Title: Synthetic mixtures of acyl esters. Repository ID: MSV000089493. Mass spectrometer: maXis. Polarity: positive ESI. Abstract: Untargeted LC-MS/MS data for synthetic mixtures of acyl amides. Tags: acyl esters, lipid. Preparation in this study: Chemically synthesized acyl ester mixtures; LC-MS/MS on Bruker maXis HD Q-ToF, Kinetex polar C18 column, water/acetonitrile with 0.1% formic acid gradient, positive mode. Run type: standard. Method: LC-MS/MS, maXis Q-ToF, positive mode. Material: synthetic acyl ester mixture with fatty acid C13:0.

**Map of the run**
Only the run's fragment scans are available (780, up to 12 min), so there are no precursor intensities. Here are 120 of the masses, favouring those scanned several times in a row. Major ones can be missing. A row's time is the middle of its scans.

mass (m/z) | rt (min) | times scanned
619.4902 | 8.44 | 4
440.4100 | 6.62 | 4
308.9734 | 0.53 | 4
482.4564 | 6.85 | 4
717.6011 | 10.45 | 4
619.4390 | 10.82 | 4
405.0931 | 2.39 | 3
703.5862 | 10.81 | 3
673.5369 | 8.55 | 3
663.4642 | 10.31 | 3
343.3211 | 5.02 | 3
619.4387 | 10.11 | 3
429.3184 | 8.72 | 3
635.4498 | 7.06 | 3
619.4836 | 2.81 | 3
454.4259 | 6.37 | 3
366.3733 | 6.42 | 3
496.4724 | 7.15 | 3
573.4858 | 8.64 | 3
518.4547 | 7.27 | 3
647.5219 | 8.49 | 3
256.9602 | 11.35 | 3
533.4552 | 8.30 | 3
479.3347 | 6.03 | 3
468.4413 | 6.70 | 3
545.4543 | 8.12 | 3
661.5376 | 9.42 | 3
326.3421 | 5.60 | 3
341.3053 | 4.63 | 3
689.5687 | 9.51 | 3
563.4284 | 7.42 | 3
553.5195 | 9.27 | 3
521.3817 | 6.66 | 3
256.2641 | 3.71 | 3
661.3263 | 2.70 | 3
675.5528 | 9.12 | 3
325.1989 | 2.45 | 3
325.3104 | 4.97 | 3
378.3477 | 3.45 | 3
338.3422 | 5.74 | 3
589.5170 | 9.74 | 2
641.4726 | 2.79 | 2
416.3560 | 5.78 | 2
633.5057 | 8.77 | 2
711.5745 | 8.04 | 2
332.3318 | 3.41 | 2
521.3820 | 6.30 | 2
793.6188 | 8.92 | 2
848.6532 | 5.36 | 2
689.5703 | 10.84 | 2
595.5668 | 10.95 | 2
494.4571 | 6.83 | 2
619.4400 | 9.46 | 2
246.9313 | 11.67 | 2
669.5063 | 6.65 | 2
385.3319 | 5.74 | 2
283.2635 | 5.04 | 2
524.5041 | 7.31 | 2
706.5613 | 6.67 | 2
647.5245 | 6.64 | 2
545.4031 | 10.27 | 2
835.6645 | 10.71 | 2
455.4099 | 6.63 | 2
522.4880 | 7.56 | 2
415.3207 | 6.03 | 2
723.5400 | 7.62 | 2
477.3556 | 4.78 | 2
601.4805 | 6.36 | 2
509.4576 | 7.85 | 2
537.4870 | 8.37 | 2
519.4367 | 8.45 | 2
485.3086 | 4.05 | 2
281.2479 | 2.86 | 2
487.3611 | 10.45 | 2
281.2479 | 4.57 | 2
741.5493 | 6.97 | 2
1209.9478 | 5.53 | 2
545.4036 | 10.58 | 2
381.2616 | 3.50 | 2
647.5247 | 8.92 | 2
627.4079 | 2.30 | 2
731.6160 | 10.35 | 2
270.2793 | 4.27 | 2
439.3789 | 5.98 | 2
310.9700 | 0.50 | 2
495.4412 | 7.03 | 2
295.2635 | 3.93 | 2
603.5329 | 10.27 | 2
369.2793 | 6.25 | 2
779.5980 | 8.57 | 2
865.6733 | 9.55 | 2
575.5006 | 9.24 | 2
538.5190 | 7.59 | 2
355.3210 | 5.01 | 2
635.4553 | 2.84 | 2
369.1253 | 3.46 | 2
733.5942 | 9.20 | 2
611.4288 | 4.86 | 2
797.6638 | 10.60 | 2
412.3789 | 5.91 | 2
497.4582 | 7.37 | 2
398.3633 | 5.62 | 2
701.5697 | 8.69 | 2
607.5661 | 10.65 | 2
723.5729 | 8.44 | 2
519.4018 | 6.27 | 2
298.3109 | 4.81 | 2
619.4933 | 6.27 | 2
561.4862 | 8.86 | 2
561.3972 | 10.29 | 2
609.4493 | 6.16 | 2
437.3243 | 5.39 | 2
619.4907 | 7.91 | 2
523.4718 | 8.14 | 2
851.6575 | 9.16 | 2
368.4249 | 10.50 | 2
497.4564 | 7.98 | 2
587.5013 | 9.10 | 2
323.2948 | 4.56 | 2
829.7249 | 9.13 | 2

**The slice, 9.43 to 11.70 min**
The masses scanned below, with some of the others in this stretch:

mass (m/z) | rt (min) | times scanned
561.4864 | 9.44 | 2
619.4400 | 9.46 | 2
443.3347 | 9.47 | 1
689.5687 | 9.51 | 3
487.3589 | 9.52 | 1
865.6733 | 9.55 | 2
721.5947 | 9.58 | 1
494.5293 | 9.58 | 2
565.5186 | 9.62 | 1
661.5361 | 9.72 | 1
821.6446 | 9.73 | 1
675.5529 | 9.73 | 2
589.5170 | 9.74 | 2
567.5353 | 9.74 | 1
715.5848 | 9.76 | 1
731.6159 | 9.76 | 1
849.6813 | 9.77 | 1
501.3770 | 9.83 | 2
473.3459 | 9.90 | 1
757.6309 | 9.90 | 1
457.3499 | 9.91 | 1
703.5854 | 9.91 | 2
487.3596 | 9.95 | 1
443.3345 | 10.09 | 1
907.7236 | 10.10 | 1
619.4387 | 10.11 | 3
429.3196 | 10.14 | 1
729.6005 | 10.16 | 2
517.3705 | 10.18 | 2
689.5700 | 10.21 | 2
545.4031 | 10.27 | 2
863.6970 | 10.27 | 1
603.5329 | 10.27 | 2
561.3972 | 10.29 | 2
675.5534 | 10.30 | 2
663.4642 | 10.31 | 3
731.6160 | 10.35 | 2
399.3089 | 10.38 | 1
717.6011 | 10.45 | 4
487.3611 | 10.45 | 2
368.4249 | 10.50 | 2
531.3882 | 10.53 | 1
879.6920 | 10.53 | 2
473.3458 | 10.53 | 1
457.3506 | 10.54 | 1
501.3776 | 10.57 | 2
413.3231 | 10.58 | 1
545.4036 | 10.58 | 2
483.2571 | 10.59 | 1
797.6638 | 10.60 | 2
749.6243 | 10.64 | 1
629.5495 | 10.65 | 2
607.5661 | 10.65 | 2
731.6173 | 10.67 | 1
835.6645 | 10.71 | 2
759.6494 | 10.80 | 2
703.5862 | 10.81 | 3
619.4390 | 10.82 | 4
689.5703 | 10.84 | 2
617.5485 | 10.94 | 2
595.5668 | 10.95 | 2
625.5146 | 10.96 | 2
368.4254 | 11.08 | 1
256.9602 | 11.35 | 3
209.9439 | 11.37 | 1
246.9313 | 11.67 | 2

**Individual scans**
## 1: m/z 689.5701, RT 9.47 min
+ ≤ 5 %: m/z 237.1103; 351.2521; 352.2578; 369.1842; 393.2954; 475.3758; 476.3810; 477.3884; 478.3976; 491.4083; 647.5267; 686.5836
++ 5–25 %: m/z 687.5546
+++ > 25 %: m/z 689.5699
Tentative composition C41H78NaO6+.

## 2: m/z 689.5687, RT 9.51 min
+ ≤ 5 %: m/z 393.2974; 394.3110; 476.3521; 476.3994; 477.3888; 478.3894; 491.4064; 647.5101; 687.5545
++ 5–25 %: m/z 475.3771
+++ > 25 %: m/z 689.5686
Tentative composition C41H78NaO6+.

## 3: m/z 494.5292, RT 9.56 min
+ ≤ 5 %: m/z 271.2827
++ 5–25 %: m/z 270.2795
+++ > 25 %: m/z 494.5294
C33H68NO+; most likely C33H67NO as [M+H]+. No structure assigned.
Candidates for C33H67NO [M+H]+, with the chance of each:
- CCCCCCCCCCCCCCCCNC(=O)CCCCCCCCCCCCCCCC (in silico) 0.18
- other 0.82
Peak formulas, by exact mass:
- 270.2795 C17H36NO+
- 494.5294 precursor

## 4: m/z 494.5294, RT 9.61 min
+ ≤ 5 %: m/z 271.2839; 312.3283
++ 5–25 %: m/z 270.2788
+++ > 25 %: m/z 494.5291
C33H68NO+; most likely C33H67NO as [M+H]+. No structure assigned.
Candidates for C33H67NO [M+H]+, with the chance of each:
- CCCCCCCCCCCCCCCCNC(=O)CCCCCCCCCCCCCCCC (in silico) 0.18
- other 0.82
Peak formulas, by exact mass:
- 270.2788 C17H36NO+
- 494.5291 precursor

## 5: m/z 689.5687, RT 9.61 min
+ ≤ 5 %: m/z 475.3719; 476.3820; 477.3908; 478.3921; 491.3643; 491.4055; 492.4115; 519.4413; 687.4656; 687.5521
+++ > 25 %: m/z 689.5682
Tentative composition C41H78NaO6+. A better scan would help confirm this.
Peak formulas, by exact mass:
- 477.3908 C28H54NaO4+
- 491.4055 C29H56NaO4+
- 519.4413 C33H59O4+
- 689.5682 precursor

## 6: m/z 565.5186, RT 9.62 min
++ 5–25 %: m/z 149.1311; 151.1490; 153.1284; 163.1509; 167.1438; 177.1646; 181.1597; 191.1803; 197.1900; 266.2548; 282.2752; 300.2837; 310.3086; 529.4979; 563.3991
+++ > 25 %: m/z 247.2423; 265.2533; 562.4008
Ion formula C36H69O4+; adduct and structure open.
Peak formulas, by exact mass:
- 167.1438 C11H19O+
- 177.1646 C13H21+
- 197.1900 C13H25O+
- 247.2423 C18H31+
- 265.2533 C18H33O+
- 529.4979 C36H65O2+ (loss of 2 H2O)

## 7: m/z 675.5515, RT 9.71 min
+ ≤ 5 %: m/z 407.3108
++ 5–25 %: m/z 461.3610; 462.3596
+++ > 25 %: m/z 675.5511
C40H76NaO6+; most likely C40H76O6 as [M+Na]+. No structure assigned. A better scan would help confirm this.
Peak formulas, by exact mass:
- 461.3610 C27H50NaO4+
- 675.5511 precursor

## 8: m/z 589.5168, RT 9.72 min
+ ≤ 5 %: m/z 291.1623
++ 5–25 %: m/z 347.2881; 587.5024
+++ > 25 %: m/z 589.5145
Ion formula C36H70NaO4+; adduct and structure open. Another ion of the same compound would help confirm this.

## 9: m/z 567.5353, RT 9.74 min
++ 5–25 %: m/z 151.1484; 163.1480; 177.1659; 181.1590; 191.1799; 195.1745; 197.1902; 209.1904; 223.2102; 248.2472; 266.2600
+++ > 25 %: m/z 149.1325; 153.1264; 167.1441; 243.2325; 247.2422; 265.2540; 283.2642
Level 2: C36H70O4 | [M+H]+ | O=C(CCCCCCCCCCCCCC)OC(CCCCCCCCCCCCCCCCCCC)C(=O)O Branching and double-bond position are not determined by this spectrum.
Peak formulas, by exact mass:
- 149.1325 C11H17+
- 151.1484 C11H19+
- 153.1264 C10H17O+
- 163.1480 C12H19+
- 181.1590 C12H21O+
- 191.1799 C14H23+
- 195.1745 C13H23O+
- 209.1904 C14H25O+
- 243.2325 C15H31O2+
- 247.2422 C18H31+

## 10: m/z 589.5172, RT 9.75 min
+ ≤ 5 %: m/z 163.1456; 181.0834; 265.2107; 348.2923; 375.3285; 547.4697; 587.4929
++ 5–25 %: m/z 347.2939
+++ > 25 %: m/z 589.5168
Comes out with scan 9, and the two masses fit one molecule, C36H70O4, as [M+H]+ there and [M+Na]+ here. So this ion is probably C36H70NaO4+.

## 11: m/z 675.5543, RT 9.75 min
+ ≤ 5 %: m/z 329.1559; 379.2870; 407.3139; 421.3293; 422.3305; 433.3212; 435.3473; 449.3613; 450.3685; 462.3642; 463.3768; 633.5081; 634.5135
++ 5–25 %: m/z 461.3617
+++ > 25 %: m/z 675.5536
Ion formula C40H76NaO6+; adduct and structure open. A better scan would help confirm this.

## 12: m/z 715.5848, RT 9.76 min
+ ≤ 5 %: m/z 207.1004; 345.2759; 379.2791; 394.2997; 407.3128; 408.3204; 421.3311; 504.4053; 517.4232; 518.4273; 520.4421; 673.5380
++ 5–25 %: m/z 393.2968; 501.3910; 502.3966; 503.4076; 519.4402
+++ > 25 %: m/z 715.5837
Tentative composition C43H80NaO6+.
Peak formulas, by exact mass:
- 345.2759 C21H38NaO2+
- 393.2968 C22H42NaO4+
- 407.3128 C23H44NaO4+
- 421.3311 C26H45O4+
- 501.3910 C30H54NaO4+
- 503.4076 C30H56NaO4+
- 517.4232 C31H58NaO4+
- 519.4402 C33H59O4+
- 673.5380 C40H74NaO6+ (loss of C3H6)
- 715.5837 precursor

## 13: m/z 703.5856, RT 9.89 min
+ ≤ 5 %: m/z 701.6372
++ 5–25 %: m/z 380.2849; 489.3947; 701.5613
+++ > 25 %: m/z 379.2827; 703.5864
C42H80NaO6+; most likely C42H80O6 as [M+Na]+. No structure assigned. A better scan would help confirm this.
Candidates for C42H80O6 [M+Na]+, with the chance of each:
- 2,2-bis(dodecanoyloxymethyl)butyl dodecanoate, CCCCCCCCCCCC(=O)OCC(CC)(COC(=O)CCCCCCCCCCC)COC(=O)CCCCCCCCCCC 0.16
- other 0.84
Peak formulas, by exact mass:
- 379.2827 C21H40NaO4+
- 703.5864 precursor

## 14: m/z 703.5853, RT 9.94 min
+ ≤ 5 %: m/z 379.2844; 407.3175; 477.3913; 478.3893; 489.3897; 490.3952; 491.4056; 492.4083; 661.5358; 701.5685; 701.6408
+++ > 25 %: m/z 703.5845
Tentative composition C42H80NaO6+.
Peak formulas, by exact mass:
- 379.2844 C23H39O4+
- 477.3913 C28H54NaO4+
- 489.3897 C29H54NaO4+
- 491.4056 C29H56NaO4+
- 661.5358 C39H74NaO6+ (loss of C3H6)
- 703.5845 precursor

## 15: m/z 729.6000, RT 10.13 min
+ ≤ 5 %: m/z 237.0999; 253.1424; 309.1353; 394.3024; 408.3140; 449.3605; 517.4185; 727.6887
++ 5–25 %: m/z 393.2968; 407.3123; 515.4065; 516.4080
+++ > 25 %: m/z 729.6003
C44H82NaO6+; most likely C44H82O6 as [M+Na]+. No structure assigned. A better scan would help confirm this.
Peak formulas, by exact mass:
- 253.1424 C14H21O4+
- 393.2968 C22H42NaO4+
- 407.3123 C23H44NaO4+
- 449.3605 C26H50NaO4+
- 515.4065 C31H56NaO4+
- 729.6003 precursor

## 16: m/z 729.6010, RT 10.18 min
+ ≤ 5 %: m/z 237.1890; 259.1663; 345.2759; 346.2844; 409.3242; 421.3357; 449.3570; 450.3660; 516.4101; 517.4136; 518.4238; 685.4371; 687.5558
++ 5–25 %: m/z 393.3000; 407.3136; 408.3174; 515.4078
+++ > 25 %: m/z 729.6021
C44H82NaO6+; most likely C44H82O6 as [M+Na]+. No structure assigned. A better scan would help confirm this.
Peak formulas, by exact mass:
- 259.1663 C15H24NaO2+
- 345.2759 C21H38NaO2+
- 393.3000 C24H41O4+
- 407.3136 C23H44NaO4+
- 515.4078 C31H56NaO4+
- 729.6021 precursor

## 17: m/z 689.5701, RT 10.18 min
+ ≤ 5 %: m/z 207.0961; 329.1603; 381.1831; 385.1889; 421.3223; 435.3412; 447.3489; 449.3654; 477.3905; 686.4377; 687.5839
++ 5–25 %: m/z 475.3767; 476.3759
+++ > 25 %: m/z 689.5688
Tentative composition C41H78NaO6+. A better scan would help confirm this.

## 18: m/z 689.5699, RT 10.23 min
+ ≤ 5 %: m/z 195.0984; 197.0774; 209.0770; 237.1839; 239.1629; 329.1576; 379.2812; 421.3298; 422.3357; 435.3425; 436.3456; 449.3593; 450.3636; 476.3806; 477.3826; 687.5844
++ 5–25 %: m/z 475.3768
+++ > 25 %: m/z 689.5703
C41H78NaO6+; most likely C41H78O6 as [M+Na]+. No structure assigned. A better scan would help confirm this.
Peak formulas, by exact mass:
- 195.0984 C9H16NaO3+
- 379.2812 C21H40NaO4+
- 449.3593 C26H50NaO4+
- 475.3768 C28H52NaO4+
- 689.5703 precursor

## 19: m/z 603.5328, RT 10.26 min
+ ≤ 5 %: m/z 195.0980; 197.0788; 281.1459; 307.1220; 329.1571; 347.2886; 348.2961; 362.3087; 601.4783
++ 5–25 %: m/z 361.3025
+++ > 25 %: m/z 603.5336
Ion formula C37H72NaO4+; adduct and structure open. Another ion of the same compound would help confirm this.

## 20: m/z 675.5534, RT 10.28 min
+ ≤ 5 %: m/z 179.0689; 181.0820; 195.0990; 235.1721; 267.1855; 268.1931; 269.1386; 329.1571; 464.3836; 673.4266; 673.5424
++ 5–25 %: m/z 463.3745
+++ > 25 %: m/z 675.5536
Tentative composition C40H76NaO6+. A better scan would help confirm this.
Peak formulas, by exact mass:
- 195.0990 C9H16NaO3+
- 269.1386 C14H21O5+
- 463.3745 C27H52NaO4+
- 675.5536 precursor

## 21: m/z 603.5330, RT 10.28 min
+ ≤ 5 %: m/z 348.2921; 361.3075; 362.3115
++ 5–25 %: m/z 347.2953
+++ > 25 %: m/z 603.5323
Tentative composition C37H72NaO4+. Another ion of the same compound would help confirm this.

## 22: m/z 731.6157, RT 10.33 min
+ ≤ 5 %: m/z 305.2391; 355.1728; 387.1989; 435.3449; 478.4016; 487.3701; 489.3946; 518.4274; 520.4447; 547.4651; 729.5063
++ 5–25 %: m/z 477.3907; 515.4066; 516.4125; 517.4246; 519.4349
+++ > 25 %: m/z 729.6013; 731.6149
C44H84NaO6+; most likely C44H84O6 as [M+Na]+. No structure assigned.

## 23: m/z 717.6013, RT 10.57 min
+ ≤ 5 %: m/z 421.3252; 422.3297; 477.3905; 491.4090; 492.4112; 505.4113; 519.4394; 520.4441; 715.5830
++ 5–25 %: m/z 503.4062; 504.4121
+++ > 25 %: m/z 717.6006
Tentative composition C43H82NaO6+.
Peak formulas, by exact mass:
- 491.4090 C31H55O4+
- 503.4062 C30H56NaO4+
- 717.6006 precursor

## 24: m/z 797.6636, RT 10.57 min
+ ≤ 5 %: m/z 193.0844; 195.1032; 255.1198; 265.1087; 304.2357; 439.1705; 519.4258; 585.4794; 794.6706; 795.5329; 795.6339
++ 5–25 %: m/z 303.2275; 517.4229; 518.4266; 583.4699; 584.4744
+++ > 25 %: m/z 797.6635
Tentative composition C51H89O6+. A better scan would help confirm this.

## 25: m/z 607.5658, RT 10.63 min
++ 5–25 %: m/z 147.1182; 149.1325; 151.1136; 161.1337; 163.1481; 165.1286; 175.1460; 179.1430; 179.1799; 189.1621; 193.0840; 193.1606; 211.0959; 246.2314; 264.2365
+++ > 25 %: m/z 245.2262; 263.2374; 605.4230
Fragments with one fitting formula: 163.1481 C12H19+, 149.1325 C11H17+.

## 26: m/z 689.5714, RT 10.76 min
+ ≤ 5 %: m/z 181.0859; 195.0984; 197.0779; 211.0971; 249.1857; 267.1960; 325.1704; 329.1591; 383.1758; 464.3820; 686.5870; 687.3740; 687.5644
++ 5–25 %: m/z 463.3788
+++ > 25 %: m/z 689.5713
Tentative composition C43H77O6+.
Peak formulas, by exact mass:
- 181.0859 C10H13O3+
- 211.0971 C11H15O4+
- 249.1857 C16H25O2+
- 267.1960 C16H27O3+
- 463.3788 C29H51O4+

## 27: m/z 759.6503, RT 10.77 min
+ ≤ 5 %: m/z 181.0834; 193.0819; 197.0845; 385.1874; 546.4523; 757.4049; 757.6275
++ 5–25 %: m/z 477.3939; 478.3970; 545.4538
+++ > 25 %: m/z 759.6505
Tentative composition C46H88NaO6+.
Peak formulas, by exact mass:
- 181.0834 C8H14NaO3+
- 477.3939 C30H53O4+
- 545.4538 C33H62NaO4+
- 759.6505 precursor

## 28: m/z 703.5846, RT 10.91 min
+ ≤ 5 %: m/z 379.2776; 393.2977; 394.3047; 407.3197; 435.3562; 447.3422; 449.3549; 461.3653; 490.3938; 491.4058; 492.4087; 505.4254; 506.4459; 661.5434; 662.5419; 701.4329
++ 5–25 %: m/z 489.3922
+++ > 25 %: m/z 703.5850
Tentative composition C42H80NaO6+.
Peak formulas, by exact mass:
- 393.2977 C22H42NaO4+
- 489.3922 C29H54NaO4+
- 491.4058 C29H56NaO4+
- 505.4254 C32H57O4+
- 703.5850 precursor

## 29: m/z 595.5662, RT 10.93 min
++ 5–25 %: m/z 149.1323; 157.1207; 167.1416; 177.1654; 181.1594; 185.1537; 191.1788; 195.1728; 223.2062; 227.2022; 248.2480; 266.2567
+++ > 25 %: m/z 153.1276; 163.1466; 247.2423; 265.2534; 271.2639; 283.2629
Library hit: CCCCCCCCCCCCCCCCCCCC(OC(=O)CCCCCCCCCCCCCCCC)C(=O)O; C38H74O4; [M+H]+. The spectrum does not place double bonds or branches.
Peak formulas, by exact mass:
- 149.1323 C11H17+
- 153.1276 C10H17O+
- 181.1594 C12H21O+
- 185.1537 C11H21O2+
- 191.1788 C14H23+
- 223.2062 C15H27O+
- 247.2423 C18H31+
- 265.2534 C18H33O+
- 271.2639 C17H35O2+
- 283.2629 C18H35O2+

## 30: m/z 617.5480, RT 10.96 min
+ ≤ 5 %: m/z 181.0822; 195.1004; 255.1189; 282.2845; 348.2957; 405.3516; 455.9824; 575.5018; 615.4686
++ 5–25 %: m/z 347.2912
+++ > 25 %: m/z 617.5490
Appears at about the same time as scan 29, and the two masses fit one molecule, C38H74O4, as [M+H]+ there and [M+Na]+ here. [M+Na]+ of C38H74O4; a weak lead is CCCCCCCCCCCCCCCCCCCC(OC(=O)CCCCCCCCCCCCCCCC)C(=O)O or something close to it. A better scan would help confirm this.
Candidates for C38H74O4 [M+Na]+, with the chance of each:
- CCCCCCCCCCCCCCCCCCCC(OC(=O)CCCCCCCCCCCCCCCC)C(=O)O 0.27
- 9-heptadecanoyloxyhenicosanoic acid, CCCCCCCCCCCCCCCCC(=O)OC(CCCCCCCCCCCC)CCCCCCCC(=O)O 0.20
- other 0.53
Peak formulas, by exact mass:
- 347.2912 C21H40NaO2+
- 575.5018 C35H68NaO4+ (loss of C3H6)
- 617.5490 precursor

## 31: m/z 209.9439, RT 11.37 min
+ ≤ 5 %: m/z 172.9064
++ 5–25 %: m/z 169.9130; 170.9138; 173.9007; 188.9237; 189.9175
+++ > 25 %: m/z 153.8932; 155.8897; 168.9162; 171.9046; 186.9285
Likely inorganic or metal-containing ion.

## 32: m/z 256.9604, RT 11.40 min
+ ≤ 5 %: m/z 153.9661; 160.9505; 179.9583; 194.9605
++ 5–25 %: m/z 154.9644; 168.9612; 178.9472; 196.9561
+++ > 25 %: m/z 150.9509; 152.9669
Likely inorganic or metal-containing ion.

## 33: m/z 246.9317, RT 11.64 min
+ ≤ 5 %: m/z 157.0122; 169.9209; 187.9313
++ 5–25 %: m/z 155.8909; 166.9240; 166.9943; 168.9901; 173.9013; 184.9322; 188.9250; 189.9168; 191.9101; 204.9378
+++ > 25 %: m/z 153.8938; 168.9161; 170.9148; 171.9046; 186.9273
Likely inorganic or metal-containing ion.

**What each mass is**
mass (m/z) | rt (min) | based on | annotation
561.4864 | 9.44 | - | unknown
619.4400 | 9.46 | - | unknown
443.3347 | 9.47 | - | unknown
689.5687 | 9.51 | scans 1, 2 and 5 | tentatively C41H78NaO6+
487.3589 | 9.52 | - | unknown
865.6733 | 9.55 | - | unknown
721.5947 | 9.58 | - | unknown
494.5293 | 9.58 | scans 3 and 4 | probably C33H67NO [M+H]+
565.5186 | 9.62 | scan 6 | C36H69O4+
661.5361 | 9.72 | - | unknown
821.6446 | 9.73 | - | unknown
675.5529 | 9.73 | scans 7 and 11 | probably C40H76O6 [M+Na]+
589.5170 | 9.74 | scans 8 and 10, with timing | probably [M+Na]+ of the molecule that gives 567.5353 (C36H70O4)
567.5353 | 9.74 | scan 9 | putatively CCCCCCCCCCCCCCCCCCCC(OC(=O)CCCCCCCCCCCCCC)C(=O)O or an isomer, C36H70O4 [M+H]+
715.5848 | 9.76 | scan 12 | tentatively C43H80NaO6+
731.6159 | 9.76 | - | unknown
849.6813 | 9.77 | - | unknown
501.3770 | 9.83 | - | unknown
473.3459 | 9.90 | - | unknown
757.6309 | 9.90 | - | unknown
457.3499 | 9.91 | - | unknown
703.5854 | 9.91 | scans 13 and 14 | probably C42H80O6 [M+Na]+
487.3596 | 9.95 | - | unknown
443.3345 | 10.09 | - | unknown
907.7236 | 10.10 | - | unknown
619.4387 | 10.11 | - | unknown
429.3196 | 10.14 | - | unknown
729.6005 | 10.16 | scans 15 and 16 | probably C44H82O6 [M+Na]+
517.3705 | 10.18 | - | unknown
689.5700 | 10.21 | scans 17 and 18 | probably C41H78O6 [M+Na]+
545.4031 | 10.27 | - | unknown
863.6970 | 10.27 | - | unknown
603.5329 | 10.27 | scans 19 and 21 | probably C37H72NaO4+
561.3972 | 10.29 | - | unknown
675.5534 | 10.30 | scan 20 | tentatively C40H76NaO6+
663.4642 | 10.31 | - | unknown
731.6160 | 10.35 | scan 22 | probably C44H84O6 [M+Na]+
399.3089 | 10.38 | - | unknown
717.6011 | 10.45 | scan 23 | tentatively C43H82NaO6+
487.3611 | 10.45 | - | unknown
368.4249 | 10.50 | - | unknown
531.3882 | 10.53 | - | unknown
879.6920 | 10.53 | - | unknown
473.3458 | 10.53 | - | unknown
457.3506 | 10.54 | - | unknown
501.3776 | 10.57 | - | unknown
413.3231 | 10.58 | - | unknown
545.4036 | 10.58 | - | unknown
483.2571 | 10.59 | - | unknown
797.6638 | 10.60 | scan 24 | tentatively C51H89O6+
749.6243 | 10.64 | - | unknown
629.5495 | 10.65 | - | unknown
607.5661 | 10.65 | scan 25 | unknown
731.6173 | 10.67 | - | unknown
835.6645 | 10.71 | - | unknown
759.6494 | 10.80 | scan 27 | tentatively C46H88NaO6+
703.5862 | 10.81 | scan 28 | tentatively C42H80NaO6+
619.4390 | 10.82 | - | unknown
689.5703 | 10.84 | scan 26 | tentatively C43H77O6+
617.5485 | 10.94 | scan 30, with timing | probably [M+Na]+ of the molecule that gives 595.5668 (C38H74O4)
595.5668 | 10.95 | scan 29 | putatively CCCCCCCCCCCCCCCCCCCC(OC(=O)CCCCCCCCCCCCCCCC)C(=O)O or an isomer, C38H74O4 [M+H]+
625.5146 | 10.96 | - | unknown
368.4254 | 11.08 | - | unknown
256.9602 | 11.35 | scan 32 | probably an inorganic or metal-containing ion
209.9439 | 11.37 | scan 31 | probably an inorganic or metal-containing ion
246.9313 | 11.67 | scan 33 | probably an inorganic or metal-containing ion

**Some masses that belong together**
- At 9.74 min, 2 masses probably come from one molecule, putatively CCCCCCCCCCCCCCCCCCCC(OC(=O)CCCCCCCCCCCCCC)C(=O)O or an isomer (C36H70O4): 567.5353 [M+H]+ and 589.5170 [M+Na]+.
- At 10.95 min, 2 masses probably come from one molecule, putatively CCCCCCCCCCCCCCCCCCCC(OC(=O)CCCCCCCCCCCCCCCC)C(=O)O or an isomer (C38H74O4): 595.5668 [M+H]+ and 617.5485 [M+Na]+.